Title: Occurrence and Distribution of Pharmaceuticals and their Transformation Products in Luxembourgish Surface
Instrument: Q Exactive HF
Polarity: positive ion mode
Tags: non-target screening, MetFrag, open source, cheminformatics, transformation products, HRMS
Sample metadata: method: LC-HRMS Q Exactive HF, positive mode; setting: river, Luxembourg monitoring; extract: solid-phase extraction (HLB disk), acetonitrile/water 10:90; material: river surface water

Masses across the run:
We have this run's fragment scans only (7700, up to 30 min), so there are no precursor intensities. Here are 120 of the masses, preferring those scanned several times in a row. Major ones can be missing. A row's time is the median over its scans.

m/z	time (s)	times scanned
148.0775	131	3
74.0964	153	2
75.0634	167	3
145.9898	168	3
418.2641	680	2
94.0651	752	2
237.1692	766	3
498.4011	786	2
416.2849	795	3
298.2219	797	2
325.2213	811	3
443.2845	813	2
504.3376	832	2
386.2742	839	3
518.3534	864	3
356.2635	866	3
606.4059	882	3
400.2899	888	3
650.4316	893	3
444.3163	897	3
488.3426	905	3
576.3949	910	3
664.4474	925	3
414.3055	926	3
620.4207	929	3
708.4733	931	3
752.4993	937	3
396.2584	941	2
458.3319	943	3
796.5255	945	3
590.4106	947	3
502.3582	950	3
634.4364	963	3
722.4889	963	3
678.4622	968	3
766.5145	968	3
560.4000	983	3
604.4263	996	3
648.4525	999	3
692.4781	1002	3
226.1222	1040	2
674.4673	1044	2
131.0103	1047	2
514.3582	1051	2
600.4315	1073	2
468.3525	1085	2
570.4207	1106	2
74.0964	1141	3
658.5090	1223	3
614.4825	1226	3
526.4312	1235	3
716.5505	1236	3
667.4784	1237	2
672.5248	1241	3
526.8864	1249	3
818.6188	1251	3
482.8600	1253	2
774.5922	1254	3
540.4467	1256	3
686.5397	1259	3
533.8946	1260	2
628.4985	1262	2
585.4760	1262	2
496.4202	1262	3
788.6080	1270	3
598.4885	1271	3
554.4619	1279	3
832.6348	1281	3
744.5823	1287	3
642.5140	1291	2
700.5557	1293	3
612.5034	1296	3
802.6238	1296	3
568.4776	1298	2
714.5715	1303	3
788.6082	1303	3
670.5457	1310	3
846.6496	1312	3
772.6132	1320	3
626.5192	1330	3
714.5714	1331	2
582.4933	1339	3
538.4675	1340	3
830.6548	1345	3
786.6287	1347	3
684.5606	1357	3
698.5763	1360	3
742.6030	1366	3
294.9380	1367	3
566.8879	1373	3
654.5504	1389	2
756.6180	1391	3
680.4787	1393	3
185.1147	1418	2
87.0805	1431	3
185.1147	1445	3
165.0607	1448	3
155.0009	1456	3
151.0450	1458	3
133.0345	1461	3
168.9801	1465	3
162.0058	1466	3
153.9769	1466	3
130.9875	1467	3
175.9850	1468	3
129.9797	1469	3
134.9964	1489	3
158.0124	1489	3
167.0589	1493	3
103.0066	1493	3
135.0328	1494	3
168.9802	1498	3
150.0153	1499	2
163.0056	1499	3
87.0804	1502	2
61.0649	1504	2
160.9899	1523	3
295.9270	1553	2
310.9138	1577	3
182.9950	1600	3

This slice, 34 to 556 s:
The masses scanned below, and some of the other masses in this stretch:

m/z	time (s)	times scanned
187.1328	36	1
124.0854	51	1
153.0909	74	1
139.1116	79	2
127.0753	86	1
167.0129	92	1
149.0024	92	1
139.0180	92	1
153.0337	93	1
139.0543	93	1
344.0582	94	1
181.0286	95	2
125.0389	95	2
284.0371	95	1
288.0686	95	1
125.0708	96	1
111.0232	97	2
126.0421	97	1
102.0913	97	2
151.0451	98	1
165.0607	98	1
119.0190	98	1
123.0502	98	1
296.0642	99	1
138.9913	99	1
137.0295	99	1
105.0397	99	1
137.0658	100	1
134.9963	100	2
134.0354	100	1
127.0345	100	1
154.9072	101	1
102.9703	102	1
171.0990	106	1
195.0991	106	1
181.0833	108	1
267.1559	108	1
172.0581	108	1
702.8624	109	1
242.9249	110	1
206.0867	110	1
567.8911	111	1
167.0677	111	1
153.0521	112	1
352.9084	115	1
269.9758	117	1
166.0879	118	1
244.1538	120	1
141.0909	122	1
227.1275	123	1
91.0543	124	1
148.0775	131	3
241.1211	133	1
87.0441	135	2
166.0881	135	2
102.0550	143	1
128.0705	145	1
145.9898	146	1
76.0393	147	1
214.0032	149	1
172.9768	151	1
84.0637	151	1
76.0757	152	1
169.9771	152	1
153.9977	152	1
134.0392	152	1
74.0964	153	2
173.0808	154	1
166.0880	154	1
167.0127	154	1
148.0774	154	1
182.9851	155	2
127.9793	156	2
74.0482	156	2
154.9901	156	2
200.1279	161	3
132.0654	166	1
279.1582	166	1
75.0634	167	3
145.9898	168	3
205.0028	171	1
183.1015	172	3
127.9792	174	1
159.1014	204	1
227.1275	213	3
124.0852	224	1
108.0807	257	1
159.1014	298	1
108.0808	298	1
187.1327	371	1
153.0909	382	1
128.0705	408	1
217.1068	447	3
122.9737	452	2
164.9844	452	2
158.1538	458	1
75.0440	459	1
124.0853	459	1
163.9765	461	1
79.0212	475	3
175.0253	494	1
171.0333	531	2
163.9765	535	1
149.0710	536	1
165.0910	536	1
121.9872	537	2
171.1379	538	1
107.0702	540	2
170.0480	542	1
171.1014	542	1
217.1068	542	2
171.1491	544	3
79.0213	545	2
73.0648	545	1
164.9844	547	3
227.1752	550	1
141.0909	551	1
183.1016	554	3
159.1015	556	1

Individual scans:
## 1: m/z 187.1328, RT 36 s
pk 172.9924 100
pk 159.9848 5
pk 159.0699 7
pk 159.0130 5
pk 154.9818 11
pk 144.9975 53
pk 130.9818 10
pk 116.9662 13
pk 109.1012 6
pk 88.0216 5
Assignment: Tentative composition C10H19O3+. Another ion of the same compound would help confirm this. Much of the strong signal is not assigned to this ion.

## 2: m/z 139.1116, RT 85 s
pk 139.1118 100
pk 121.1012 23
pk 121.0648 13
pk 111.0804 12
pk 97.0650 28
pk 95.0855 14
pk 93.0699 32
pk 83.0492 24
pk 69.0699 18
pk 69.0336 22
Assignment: Ion formula C9H15O+; adduct and structure open.
Assigned peaks:
  139.1118 C9H15O+ (precursor)
  121.1012 C9H13+ loss of H2O
  111.0804 C7H11O+ loss of C2H4
  97.0650 C6H9O+ loss of C3H6
  95.0855 C7H11+ loss of C2H4O
  93.0699 C7H9+ loss of C2H6O
  83.0492 C5H7O+ loss of C4H8
  69.0699 C5H9+ loss of C4H6O
  69.0336 C4H5O+ loss of C5H10

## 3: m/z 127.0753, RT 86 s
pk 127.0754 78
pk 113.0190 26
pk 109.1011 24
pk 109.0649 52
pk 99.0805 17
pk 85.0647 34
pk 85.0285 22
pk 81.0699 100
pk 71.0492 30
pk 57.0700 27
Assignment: C7H11O2+; most likely C7H10O2 as [M+H]+. No structure assigned.
Ranked candidates for C7H10O2 [M+H]+:
  5-methylhex-4-ene-2,3-dione, CC(=O)C(=O)C=C(C)C (8%)
  2-oxohept-3-enal, CCCC=CC(=O)C=O (6%)
  CC1CC(C)C(=O)C1=O (6%)
  2-methylhex-2-enedial, CC(C=O)=CCCC=O (5%)
  not listed (75%)
Assigned peaks:
  127.0754 C7H11O2+ (precursor)
  109.0649 C7H9O+ loss of H2O
  99.0805 C6H11O+ loss of CO
  85.0647 C5H9O+ loss of C2H2O
  85.0285 C4H5O2+ loss of C3H6
  81.0699 C6H9+ loss of CH2O2
  71.0492 C4H7O+ loss of C3H4O
  57.0700 C4H9+ loss of C3H2O2

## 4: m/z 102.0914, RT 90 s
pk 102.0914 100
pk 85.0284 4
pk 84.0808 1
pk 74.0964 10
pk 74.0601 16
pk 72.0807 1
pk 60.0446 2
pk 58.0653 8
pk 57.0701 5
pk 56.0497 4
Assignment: Ion formula C5H12NO+; adduct and structure open. Likely class: Carboxylic acids and derivatives.
Assigned peaks:
  102.0914 C5H12NO+ (precursor)
  84.0808 C5H10N+ loss of H2O
  74.0964 C4H12N+ loss of CO
  74.0601 C3H8NO+ loss of C2H4
  72.0807 C4H10N+ loss of CH2O
  60.0446 C2H6NO+ loss of C3H6
  58.0653 C3H8N+ loss of C2H4O
  57.0701 C4H9+ loss of CH3NO
  56.0497 C3H6N+ loss of C2H6O

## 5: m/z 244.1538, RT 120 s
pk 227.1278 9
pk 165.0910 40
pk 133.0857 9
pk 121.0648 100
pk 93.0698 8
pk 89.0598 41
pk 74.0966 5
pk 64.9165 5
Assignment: Ion formula C12H22NO4+; adduct and structure open. Likely class: Phenol ethers.
Assigned peaks:
  227.1278 C12H19O4+ loss of NH3
  165.0910 C10H13O2+
  133.0857 C6H13O3+ loss of C6H9NO
  121.0648 C8H9O+
  93.0698 C7H9+ loss of C5H13NO4
  89.0598 C4H9O2+ loss of C8H13NO2

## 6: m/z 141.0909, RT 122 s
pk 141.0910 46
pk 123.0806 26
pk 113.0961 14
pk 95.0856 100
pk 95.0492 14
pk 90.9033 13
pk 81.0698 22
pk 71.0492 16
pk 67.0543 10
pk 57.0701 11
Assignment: C8H13O2+; most likely C8H12O2 as [M+H]+. No structure assigned.
Assigned peaks:
  141.0910 C8H13O2+ (precursor)
  123.0806 C8H11O+ loss of H2O
  113.0961 C7H13O+ loss of CO
  95.0856 C7H11+ loss of CH2O2
  95.0492 C6H7O+ loss of C2H6O
  81.0698 C6H9+ loss of C2H4O2
  71.0492 C4H7O+ loss of C4H6O
  67.0543 C5H7+ loss of C3H6O2
  57.0701 C4H9+ loss of C4H4O2

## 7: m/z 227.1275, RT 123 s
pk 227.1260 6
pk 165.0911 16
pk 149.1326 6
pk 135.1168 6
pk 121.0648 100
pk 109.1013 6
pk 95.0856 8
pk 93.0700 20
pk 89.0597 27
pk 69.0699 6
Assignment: Tentative composition C12H19O4+.
Assigned peaks:
  227.1260 C12H19O4+ (precursor)
  165.0911 C10H13O2+ loss of C2H6O2
  149.1326 C11H17+ loss of CH2O4
  135.1168 C10H15+ loss of C2H4O4
  121.0648 C8H9O+ loss of C4H10O3
  109.1013 C8H13+ loss of C4H6O4
  95.0856 C7H11+ loss of C5H8O4
  93.0700 C7H9+ loss of C5H10O4
  89.0597 C4H9O2+ loss of C8H10O2
  69.0699 C5H9+ loss of C7H10O4

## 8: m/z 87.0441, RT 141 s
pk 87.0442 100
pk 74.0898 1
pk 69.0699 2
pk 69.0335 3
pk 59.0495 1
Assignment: C4H7O2+; most likely C4H6O2 as [M+H]+. No structure assigned.
Ranked candidates for C4H6O2 [M+H]+:
  CC(=O)C(C)=O (8%)
  gamma-Butyrolactone, O=C1CCCO1 (8%)
  Cyclopropane carboxylic acid, O=C(O)C1CC1 (8%)
  beta-Butyrolactone, CC1CC(=O)O1 (4%)
  3,3-dimethyloxiran-2-one, CC1(C)OC1=O (3%)
  not listed (69%)
Assigned peaks:
  87.0442 C4H7O2+ (precursor)
  69.0335 C4H5O+ loss of H2O
  59.0495 C3H7O+ loss of CO

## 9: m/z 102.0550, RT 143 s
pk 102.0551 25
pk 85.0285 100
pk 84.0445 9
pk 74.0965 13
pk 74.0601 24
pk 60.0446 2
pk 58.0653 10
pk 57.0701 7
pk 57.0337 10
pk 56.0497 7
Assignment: C4H8NO2+; most likely C4H7NO2 as [M+H]+. No structure assigned.
Ranked candidates for C4H7NO2 [M+H]+:
  Homoserine lactone, NC1CCOC1=O (13%)
  4-aminooxolan-2-one, NC1COC(=O)C1 (4%)
  Acetoacetamide, CC(=O)CC(N)=O (3%)
  5-aminooxolan-2-one, NC1CCC(=O)O1 (3%)
  not listed (77%)
Assigned peaks:
  102.0551 C4H8NO2+ (precursor)
  85.0285 C4H5O2+ loss of NH3
  84.0445 C4H6NO+ loss of H2O
  74.0601 C3H8NO+ loss of CO
  58.0653 C3H8N+ loss of CO2
  57.0337 C3H5O+ loss of CH3NO
  56.0497 C3H6N+ loss of CH2O2

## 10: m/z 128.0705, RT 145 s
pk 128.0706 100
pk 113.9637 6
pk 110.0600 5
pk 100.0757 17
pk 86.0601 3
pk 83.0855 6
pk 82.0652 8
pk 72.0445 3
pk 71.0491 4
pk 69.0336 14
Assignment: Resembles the [M+H-H2O]+ spectrum of 5-aminolevulinic acid (NCC(=O)CCC(=O)O, m/z 114.0550); the precursor differs by +CH2. That gives C6H10NO2+. The formula is firmer than the structure.
Assigned peaks:
  128.0706 C6H10NO2+ (precursor)
  110.0600 C6H8NO+ loss of H2O
  100.0757 C5H10NO+ loss of CO
  86.0601 C4H8NO+ loss of C2H2O
  82.0652 C5H8N+ loss of CH2O2
  72.0445 C3H6NO+ loss of C3H4O
  69.0336 C4H5O+ loss of C2H5NO

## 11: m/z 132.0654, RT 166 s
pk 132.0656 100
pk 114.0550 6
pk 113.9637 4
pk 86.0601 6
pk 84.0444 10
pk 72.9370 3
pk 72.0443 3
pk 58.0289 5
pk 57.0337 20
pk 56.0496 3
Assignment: Ion formula C5H10NO3+; adduct and structure open.
Assigned peaks:
  132.0656 C5H10NO3+ (precursor)
  114.0550 C5H8NO2+ loss of H2O
  86.0601 C4H8NO+ loss of CH2O2
  84.0444 C4H6NO+ loss of CH4O2
  72.0443 C3H6NO+ loss of C2H4O2
  58.0289 C2H4NO+ loss of C3H6O2
  57.0337 C3H5O+ loss of C2H5NO2
  56.0496 C3H6N+ loss of C2H4O3

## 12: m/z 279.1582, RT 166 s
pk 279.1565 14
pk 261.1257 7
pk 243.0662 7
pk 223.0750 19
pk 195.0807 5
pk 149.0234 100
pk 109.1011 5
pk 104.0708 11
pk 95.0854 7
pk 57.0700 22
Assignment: [M+H]+ of C16H22O4; a weak lead is Diisobutyl phthalate, CC(C)COC(=O)c1ccccc1C(=O)OCC(C)C or something close to it. Likely class: Benzene and substituted derivatives.
Assigned peaks:
  279.1565 C16H23O4+ (precursor)
  195.0807 C14H11O+
  149.0234 C8H5O3+ loss of C8H18O
  109.1011 C8H13+ loss of C8H10O4
  95.0854 C7H11+ loss of C9H12O4
  57.0700 C4H9+

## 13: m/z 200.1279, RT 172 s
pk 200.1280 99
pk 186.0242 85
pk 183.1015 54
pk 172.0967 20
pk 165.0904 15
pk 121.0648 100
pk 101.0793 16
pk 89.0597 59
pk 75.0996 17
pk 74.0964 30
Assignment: Ion formula C10H18NO3+; adduct and structure open. Likely class: Phenol ethers.
Assigned peaks:
  200.1280 C10H18NO3+ (precursor)
  183.1015 C10H15O3+ loss of NH3
  172.0967 C8H14NO3+ loss of C2H4
  165.0904 C10H13O2+ loss of H2O + NH3
  121.0648 C8H9O+
  89.0597 C4H9O2+ loss of C6H9NO

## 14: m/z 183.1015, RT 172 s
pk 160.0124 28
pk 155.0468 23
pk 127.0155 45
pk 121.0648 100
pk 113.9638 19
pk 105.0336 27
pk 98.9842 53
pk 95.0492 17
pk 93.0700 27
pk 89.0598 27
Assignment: C10H15O3+; most likely C10H14O3 as [M+H]+. No structure assigned.
Ranked candidates for C10H14O3 [M+H]+:
  2-(2-phenoxyethoxy)ethanol, OCCOCCOc1ccccc1 (43%)
  not listed (57%)
Assigned peaks:
  121.0648 C8H9O+ loss of C2H6O2
  105.0336 C7H5O+
  95.0492 C6H7O+ loss of C4H8O2
  93.0700 C7H9+ loss of C3H6O3
  89.0598 C4H9O2+ loss of C6H6O

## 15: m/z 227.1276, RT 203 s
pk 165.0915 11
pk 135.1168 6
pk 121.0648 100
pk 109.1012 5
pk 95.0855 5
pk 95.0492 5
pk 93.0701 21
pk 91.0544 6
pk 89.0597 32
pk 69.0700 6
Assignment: Tentative composition C12H19O4+.
Assigned peaks:
  165.0915 C10H13O2+ loss of C2H6O2
  135.1168 C10H15+ loss of C2H4O4
  121.0648 C8H9O+ loss of C4H10O3
  109.1012 C8H13+ loss of C4H6O4
  95.0855 C7H11+ loss of C5H8O4
  95.0492 C6H7O+ loss of C6H12O3
  93.0701 C7H9+ loss of C5H10O4
  91.0544 C7H7+ loss of C5H12O4
  89.0597 C4H9O2+ loss of C8H10O2
  69.0700 C5H9+ loss of C7H10O4

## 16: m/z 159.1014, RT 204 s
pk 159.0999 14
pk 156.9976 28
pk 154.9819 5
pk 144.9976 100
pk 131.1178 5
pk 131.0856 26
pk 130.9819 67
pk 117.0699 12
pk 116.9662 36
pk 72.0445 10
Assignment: Tentative composition C8H15O3+. Another ion of the same compound would help confirm this.

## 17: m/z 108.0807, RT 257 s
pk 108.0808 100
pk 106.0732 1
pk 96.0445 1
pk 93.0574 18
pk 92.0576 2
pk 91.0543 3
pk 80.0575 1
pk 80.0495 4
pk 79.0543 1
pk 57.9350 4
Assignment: C7H10N+; most likely C7H9N as [M+H]+. No structure assigned.
Ranked candidates for C7H9N [M+H]+:
  o-Toluidine, Cc1ccccc1N (25%)
  4-Methylaniline, Cc1ccc(N)cc1 (6%)
  not listed (69%)
Assigned peaks:
  108.0808 C7H10N+ (precursor)
  93.0574 C6H7N+•
  91.0543 C7H7+ loss of NH3
  80.0495 C5H6N+ loss of C2H4
  79.0543 C6H7+ loss of CH3N

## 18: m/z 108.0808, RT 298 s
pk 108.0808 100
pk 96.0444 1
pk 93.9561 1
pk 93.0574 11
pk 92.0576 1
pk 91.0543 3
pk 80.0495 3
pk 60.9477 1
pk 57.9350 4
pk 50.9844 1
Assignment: C7H10N+; most likely C7H9N as [M+H]+. No structure assigned.
Ranked candidates for C7H9N [M+H]+:
  o-Toluidine, Cc1ccccc1N (24%)
  4-Methylaniline, Cc1ccc(N)cc1 (6%)
  not listed (70%)
Assigned peaks:
  108.0808 C7H10N+ (precursor)
  93.0574 C6H7N+•
  91.0543 C7H7+ loss of NH3
  80.0495 C5H6N+ loss of C2H4

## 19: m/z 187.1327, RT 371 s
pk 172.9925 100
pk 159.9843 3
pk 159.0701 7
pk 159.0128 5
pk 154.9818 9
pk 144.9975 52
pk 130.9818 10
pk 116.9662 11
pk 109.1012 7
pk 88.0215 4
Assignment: Tentative composition C10H19O3+. Another ion of the same compound would help confirm this. Much of the strong signal is not assigned to this ion.

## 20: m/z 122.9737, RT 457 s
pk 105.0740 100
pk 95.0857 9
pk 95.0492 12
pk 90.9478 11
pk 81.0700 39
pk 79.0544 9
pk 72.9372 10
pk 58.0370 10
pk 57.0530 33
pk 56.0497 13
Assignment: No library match. No formula scored well. Neutral losses: CH4O to 90.9478.

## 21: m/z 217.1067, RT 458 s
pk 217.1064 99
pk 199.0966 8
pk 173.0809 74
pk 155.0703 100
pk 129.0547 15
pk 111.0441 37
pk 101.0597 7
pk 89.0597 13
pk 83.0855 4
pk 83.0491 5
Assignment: [M+H]+ of C10H16O5; a weak lead is Lactone G (AA-DEG), O=C1CCCCC(=O)OCCOCCO1 or something close to it.
Ranked candidates for C10H16O5 [M+H]+:
  Lactone G (AA-DEG), O=C1CCCCC(=O)OCCOCCO1 (47%)
  not listed (53%)
Assigned peaks:
  217.1064 C10H17O5+ (precursor)
  199.0966 C10H15O4+ loss of H2O
  173.0809 C8H13O4+ loss of C2H4O
  155.0703 C8H11O3+ loss of C2H6O2
  129.0547 C6H9O3+ loss of C4H8O2
  111.0441 C6H7O2+ loss of C4H10O3
  101.0597 C5H9O2+ loss of C5H8O3
  89.0597 C4H9O2+ loss of C6H8O3
  83.0855 C6H11+ loss of C4H6O5
  83.0491 C5H7O+ loss of C5H10O4

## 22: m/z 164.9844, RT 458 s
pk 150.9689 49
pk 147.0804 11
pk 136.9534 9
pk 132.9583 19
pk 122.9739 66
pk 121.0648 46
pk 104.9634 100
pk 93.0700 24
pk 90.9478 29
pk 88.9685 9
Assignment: Probably not a sample metabolite as such: iron adduct ion, FeC3H9O4+.

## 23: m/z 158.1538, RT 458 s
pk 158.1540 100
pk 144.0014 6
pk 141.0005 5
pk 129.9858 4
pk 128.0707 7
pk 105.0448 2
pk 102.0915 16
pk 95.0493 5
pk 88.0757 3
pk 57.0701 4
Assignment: Tentative composition C9H20NO+.

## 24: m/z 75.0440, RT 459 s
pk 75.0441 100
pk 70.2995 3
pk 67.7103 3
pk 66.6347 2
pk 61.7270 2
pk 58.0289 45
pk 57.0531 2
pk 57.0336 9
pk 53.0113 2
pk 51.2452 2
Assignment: C3H7O2+; most likely C3H6O2 as [M+H]+. No structure assigned.

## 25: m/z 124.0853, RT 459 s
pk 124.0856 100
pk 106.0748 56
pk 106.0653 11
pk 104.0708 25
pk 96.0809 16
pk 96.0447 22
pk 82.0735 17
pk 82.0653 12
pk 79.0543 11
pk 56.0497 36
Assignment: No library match. No formula scored well. Neutral losses: H2O to 106.0748. Small ions: 96.0809 C6H10N+, 82.0653 C5H8N+, 79.0543 C6H7+, 56.0497 C3H6N+.

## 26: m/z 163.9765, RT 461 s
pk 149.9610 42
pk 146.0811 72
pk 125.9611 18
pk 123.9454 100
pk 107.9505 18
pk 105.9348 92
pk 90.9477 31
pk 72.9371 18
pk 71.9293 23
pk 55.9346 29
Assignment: Reads as inorganic or metal-containing ion.

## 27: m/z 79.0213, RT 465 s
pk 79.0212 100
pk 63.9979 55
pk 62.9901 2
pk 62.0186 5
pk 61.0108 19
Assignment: [M+H]+ of C2H6OS: Dimethyl sulfoxide, C[S+](C)[O-].
Ranked candidates for C2H6OS [M+H]+:
  Dimethyl sulfoxide, C[S+](C)[O-] (90%)
  not listed (10%)
Assigned peaks:
  79.0212 C2H7OS+ (precursor)
  61.0108 C2H5S+ loss of H2O

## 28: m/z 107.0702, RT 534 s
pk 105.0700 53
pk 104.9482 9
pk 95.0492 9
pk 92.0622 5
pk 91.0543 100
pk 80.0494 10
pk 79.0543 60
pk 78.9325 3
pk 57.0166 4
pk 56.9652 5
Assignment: Tentative composition C4H11O3+. The call may need more than this one scan.

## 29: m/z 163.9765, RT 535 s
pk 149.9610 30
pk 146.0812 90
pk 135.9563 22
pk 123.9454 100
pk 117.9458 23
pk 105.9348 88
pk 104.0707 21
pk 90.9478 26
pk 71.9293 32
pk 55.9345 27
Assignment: Reads as inorganic or metal-containing ion.

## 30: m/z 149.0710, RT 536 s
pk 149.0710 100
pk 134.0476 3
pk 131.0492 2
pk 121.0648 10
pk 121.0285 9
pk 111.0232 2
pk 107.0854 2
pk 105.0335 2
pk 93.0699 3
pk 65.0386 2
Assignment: C8H9N2O+; most likely C8H8N2O as [M+H]+. No structure assigned.

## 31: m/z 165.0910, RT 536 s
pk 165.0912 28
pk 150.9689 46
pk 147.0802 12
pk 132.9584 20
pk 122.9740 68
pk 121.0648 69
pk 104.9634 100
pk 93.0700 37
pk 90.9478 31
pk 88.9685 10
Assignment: Tentative composition C10H13O2+. Much of the strong signal is not assigned to this ion.

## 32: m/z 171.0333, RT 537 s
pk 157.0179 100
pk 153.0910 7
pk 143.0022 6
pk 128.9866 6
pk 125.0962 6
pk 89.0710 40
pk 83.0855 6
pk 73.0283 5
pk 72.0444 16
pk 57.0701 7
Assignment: Probably not a sample metabolite as such: calcium adduct ion, CaC7H10NNa+.

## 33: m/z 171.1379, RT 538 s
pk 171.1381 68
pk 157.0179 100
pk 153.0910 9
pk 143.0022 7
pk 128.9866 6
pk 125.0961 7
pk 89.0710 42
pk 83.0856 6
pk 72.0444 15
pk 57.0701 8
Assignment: C10H19O2+; most likely C10H18O2 as [M+H]+. No structure assigned.

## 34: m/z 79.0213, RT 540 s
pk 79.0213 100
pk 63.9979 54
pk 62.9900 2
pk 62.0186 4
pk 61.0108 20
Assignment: [M+H]+ of C2H6OS: Dimethyl sulfoxide, C[S+](C)[O-].
Ranked candidates for C2H6OS [M+H]+:
  Dimethyl sulfoxide, C[S+](C)[O-] (90%)
  not listed (10%)
Assigned peaks:
  79.0213 C2H7OS+ (precursor)
  61.0108 C2H5S+ loss of H2O

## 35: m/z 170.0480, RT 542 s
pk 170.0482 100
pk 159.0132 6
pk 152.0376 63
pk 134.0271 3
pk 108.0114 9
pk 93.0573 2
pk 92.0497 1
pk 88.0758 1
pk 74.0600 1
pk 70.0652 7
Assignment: Tentatively 2-(2-hydroxyethylamino)ethanesulfonic acid, O=S(=O)(O)CCNCCO (C4H11NO4S, [M+H]+). Likely class: Organic sulfonic acids and derivatives.
Ranked candidates for C4H11NO4S [M+H]+:
  2-(2-hydroxyethylamino)ethanesulfonic acid, O=S(=O)(O)CCNCCO (58%)
  not listed (42%)
Assigned peaks:
  170.0482 C4H12NO4S+ (precursor)
  152.0376 C4H10NO3S+ loss of H2O
  134.0271 C4H8NO2S+ loss of 2 H2O
  108.0114 C2H6NO2S+ loss of C2H6O2
  70.0652 C4H8N+

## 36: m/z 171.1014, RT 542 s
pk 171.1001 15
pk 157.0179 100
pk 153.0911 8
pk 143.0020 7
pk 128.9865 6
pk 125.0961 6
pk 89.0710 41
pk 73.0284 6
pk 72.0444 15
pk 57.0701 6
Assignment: Tentative composition C9H15O3+. Another ion of the same compound would help confirm this.

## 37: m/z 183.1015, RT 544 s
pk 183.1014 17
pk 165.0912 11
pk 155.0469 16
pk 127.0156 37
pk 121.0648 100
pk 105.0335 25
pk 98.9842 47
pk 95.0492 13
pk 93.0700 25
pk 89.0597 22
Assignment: C10H15O3+; most likely C10H14O3 as [M+H]+. No structure assigned.
Ranked candidates for C10H14O3 [M+H]+:
  2-(2-phenoxyethoxy)ethanol, OCCOCCOc1ccccc1 (22%)
  not listed (78%)
Assigned peaks:
  183.1014 C10H15O3+ (precursor)
  165.0912 C10H13O2+ loss of H2O
  121.0648 C8H9O+ loss of C2H6O2
  105.0335 C7H5O+
  95.0492 C6H7O+ loss of C4H8O2
  93.0700 C7H9+ loss of C3H6O3
  89.0597 C4H9O2+ loss of C6H6O

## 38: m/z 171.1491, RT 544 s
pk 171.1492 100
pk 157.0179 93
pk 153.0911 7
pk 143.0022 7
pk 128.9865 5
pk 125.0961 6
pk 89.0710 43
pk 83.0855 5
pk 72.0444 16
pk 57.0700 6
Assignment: Tentative composition C9H19N2O+.

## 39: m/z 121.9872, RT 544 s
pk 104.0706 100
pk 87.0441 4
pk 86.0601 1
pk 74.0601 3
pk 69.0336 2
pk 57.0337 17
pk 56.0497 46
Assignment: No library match. No formula scored well.

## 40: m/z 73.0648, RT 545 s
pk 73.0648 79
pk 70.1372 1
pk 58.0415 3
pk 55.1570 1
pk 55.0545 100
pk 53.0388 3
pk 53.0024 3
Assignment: C4H9O+; most likely C4H8O as [M+H]+. No structure assigned. Likely class: Organooxygen compounds.
Ranked candidates for C4H8O [M+H]+:
  Butanone, CCC(C)=O (47%)
  2-methylpropanal, CC(C)C=O (11%)
  not listed (42%)
Assigned peaks:
  73.0648 C4H9O+ (precursor)
  55.0545 C4H7+ loss of H2O

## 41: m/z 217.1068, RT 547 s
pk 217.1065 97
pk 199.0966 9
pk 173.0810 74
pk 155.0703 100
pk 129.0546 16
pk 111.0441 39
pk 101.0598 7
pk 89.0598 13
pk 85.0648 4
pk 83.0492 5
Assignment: [M+H]+ of C10H16O5; a weak lead is Lactone G (AA-DEG), O=C1CCCCC(=O)OCCOCCO1 or something close to it.
Ranked candidates for C10H16O5 [M+H]+:
  Lactone G (AA-DEG), O=C1CCCCC(=O)OCCOCCO1 (48%)
  not listed (52%)
Assigned peaks:
  217.1065 C10H17O5+ (precursor)
  199.0966 C10H15O4+ loss of H2O
  173.0810 C8H13O4+ loss of C2H4O
  155.0703 C8H11O3+ loss of C2H6O2
  129.0546 C6H9O3+ loss of C4H8O2
  111.0441 C6H7O2+ loss of C4H10O3
  101.0598 C5H9O2+ loss of C5H8O3
  89.0598 C4H9O2+ loss of C6H8O3
  85.0648 C5H9O+ loss of C5H8O4
  83.0492 C5H7O+ loss of C5H10O4

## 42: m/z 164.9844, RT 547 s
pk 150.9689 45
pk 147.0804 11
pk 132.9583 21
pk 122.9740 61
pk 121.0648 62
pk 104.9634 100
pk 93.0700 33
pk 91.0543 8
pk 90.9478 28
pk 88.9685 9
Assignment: Probably not a sample metabolite as such: iron adduct ion, FeC3H9O4+.

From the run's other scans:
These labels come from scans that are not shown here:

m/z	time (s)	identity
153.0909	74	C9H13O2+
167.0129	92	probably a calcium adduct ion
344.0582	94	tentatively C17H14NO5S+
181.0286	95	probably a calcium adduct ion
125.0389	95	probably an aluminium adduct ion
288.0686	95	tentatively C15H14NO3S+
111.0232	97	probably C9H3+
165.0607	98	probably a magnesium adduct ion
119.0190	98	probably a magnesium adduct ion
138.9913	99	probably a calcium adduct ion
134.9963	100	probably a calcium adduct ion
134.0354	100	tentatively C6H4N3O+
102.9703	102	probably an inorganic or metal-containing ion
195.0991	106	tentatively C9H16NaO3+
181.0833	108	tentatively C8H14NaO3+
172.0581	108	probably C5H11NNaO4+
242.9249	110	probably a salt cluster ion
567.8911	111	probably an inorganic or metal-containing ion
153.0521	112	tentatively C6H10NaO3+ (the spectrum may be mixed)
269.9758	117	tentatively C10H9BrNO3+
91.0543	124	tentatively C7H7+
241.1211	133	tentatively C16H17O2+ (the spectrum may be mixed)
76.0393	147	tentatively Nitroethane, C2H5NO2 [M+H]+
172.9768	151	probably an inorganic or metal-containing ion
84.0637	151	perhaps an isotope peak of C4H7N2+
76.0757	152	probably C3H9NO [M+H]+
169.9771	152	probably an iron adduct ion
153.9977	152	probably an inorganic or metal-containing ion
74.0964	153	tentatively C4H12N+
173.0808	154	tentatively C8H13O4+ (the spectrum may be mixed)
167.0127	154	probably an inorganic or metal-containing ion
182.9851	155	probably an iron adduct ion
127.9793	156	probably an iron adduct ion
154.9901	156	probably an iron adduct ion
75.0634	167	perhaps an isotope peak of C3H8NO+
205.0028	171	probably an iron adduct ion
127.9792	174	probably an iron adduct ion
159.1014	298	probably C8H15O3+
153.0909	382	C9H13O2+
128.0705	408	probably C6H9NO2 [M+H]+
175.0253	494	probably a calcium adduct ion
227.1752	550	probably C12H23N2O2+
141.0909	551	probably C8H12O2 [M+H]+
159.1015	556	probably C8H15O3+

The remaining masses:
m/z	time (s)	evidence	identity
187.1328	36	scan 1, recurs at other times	tentatively C10H19O3+ (the spectrum may be mixed) (perhaps background, or a peak's tail)
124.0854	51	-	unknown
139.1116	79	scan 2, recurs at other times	C9H15O+ (perhaps background, or a peak's tail)
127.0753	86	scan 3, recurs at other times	probably C7H10O2 [M+H]+ (perhaps background, or a peak's tail)
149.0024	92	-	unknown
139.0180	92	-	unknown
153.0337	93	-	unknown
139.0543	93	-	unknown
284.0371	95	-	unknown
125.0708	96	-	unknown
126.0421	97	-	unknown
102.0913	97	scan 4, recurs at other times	C5H12NO+ (perhaps background, or a peak's tail)
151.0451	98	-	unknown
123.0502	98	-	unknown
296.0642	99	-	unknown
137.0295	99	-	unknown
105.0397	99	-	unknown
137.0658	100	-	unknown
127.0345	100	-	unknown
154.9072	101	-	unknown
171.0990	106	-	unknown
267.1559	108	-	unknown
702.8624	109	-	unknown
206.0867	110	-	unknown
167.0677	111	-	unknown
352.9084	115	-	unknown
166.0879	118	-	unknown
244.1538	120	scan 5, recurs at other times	C12H22NO4+ (perhaps background, or a peak's tail)
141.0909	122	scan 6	probably C8H12O2 [M+H]+
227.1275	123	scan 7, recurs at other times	tentatively C12H19O4+ (perhaps background, or a peak's tail)
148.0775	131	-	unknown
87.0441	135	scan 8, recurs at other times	probably C4H6O2 [M+H]+ (perhaps background, or a peak's tail)
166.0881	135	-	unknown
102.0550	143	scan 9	probably C4H7NO2 [M+H]+
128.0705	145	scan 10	C6H10NO2+
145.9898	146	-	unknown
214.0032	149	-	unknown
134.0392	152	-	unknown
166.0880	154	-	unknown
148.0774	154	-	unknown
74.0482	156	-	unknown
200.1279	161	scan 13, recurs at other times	C10H18NO3+ (perhaps background, or a peak's tail)
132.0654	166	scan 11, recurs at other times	C5H10NO3+ (perhaps background, or a peak's tail)
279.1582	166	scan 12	tentatively Diisobutyl phthalate or an isomer, C16H22O4 [M+H]+, usually a lab contaminant
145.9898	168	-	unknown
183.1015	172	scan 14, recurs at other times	probably C10H14O3 [M+H]+ (perhaps background, or a peak's tail)
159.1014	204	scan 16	tentatively C8H15O3+
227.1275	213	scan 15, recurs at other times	tentatively C12H19O4+ (perhaps background, or a peak's tail)
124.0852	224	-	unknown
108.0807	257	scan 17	probably C7H9N [M+H]+
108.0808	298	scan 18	probably C7H9N [M+H]+
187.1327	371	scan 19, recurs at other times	tentatively C10H19O3+ (the spectrum may be mixed) (perhaps background, or a peak's tail)
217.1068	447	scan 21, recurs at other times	tentatively Lactone G (AA-DEG) or an isomer, C10H16O5 [M+H]+, usually a lab contaminant (perhaps background, or a peak's tail)
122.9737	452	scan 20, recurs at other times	unknown (perhaps background, or a peak's tail)
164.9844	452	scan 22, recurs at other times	probably an iron adduct ion (perhaps background, or a peak's tail)
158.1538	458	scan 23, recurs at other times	tentatively C9H20NO+ (perhaps background, or a peak's tail)
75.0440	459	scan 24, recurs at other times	probably C3H6O2 [M+H]+ (perhaps background, or a peak's tail)
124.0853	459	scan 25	unknown
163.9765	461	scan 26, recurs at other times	probably an inorganic or metal-containing ion (perhaps background, or a peak's tail)
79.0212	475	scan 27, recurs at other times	Dimethyl sulfoxide, C2H6OS [M+H]+, usually a lab contaminant (perhaps background, or a peak's tail)
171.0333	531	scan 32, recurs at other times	probably a calcium adduct ion (perhaps background, or a peak's tail)
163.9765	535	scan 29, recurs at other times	probably an inorganic or metal-containing ion (perhaps background, or a peak's tail)
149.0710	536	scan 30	probably C8H8N2O [M+H]+
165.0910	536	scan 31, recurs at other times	tentatively C10H13O2+ (the spectrum may be mixed) (perhaps background, or a peak's tail)
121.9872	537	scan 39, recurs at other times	unknown (perhaps background, or a peak's tail)
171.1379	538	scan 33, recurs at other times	probably C10H18O2 [M+H]+ (perhaps background, or a peak's tail)
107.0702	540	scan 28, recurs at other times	tentatively C4H11O3+ (perhaps background, or a peak's tail)
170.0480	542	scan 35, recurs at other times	tentatively 2-(2-hydroxyethylamino)ethanesulfonic acid, C4H11NO4S [M+H]+ (perhaps background, or a peak's tail)
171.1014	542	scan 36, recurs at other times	tentatively C9H15O3+ (perhaps background, or a peak's tail)
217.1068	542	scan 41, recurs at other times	tentatively Lactone G (AA-DEG) or an isomer, C10H16O5 [M+H]+, usually a lab contaminant (perhaps background, or a peak's tail)
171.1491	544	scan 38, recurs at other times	tentatively C9H19N2O+ (perhaps background, or a peak's tail)
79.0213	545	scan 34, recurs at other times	Dimethyl sulfoxide, C2H6OS [M+H]+, usually a lab contaminant (perhaps background, or a peak's tail)
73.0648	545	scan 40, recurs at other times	probably C4H8O [M+H]+ (perhaps background, or a peak's tail)
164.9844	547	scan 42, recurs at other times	probably an iron adduct ion (perhaps background, or a peak's tail)
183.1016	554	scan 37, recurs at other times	probably C10H14O3 [M+H]+ (perhaps background, or a peak's tail)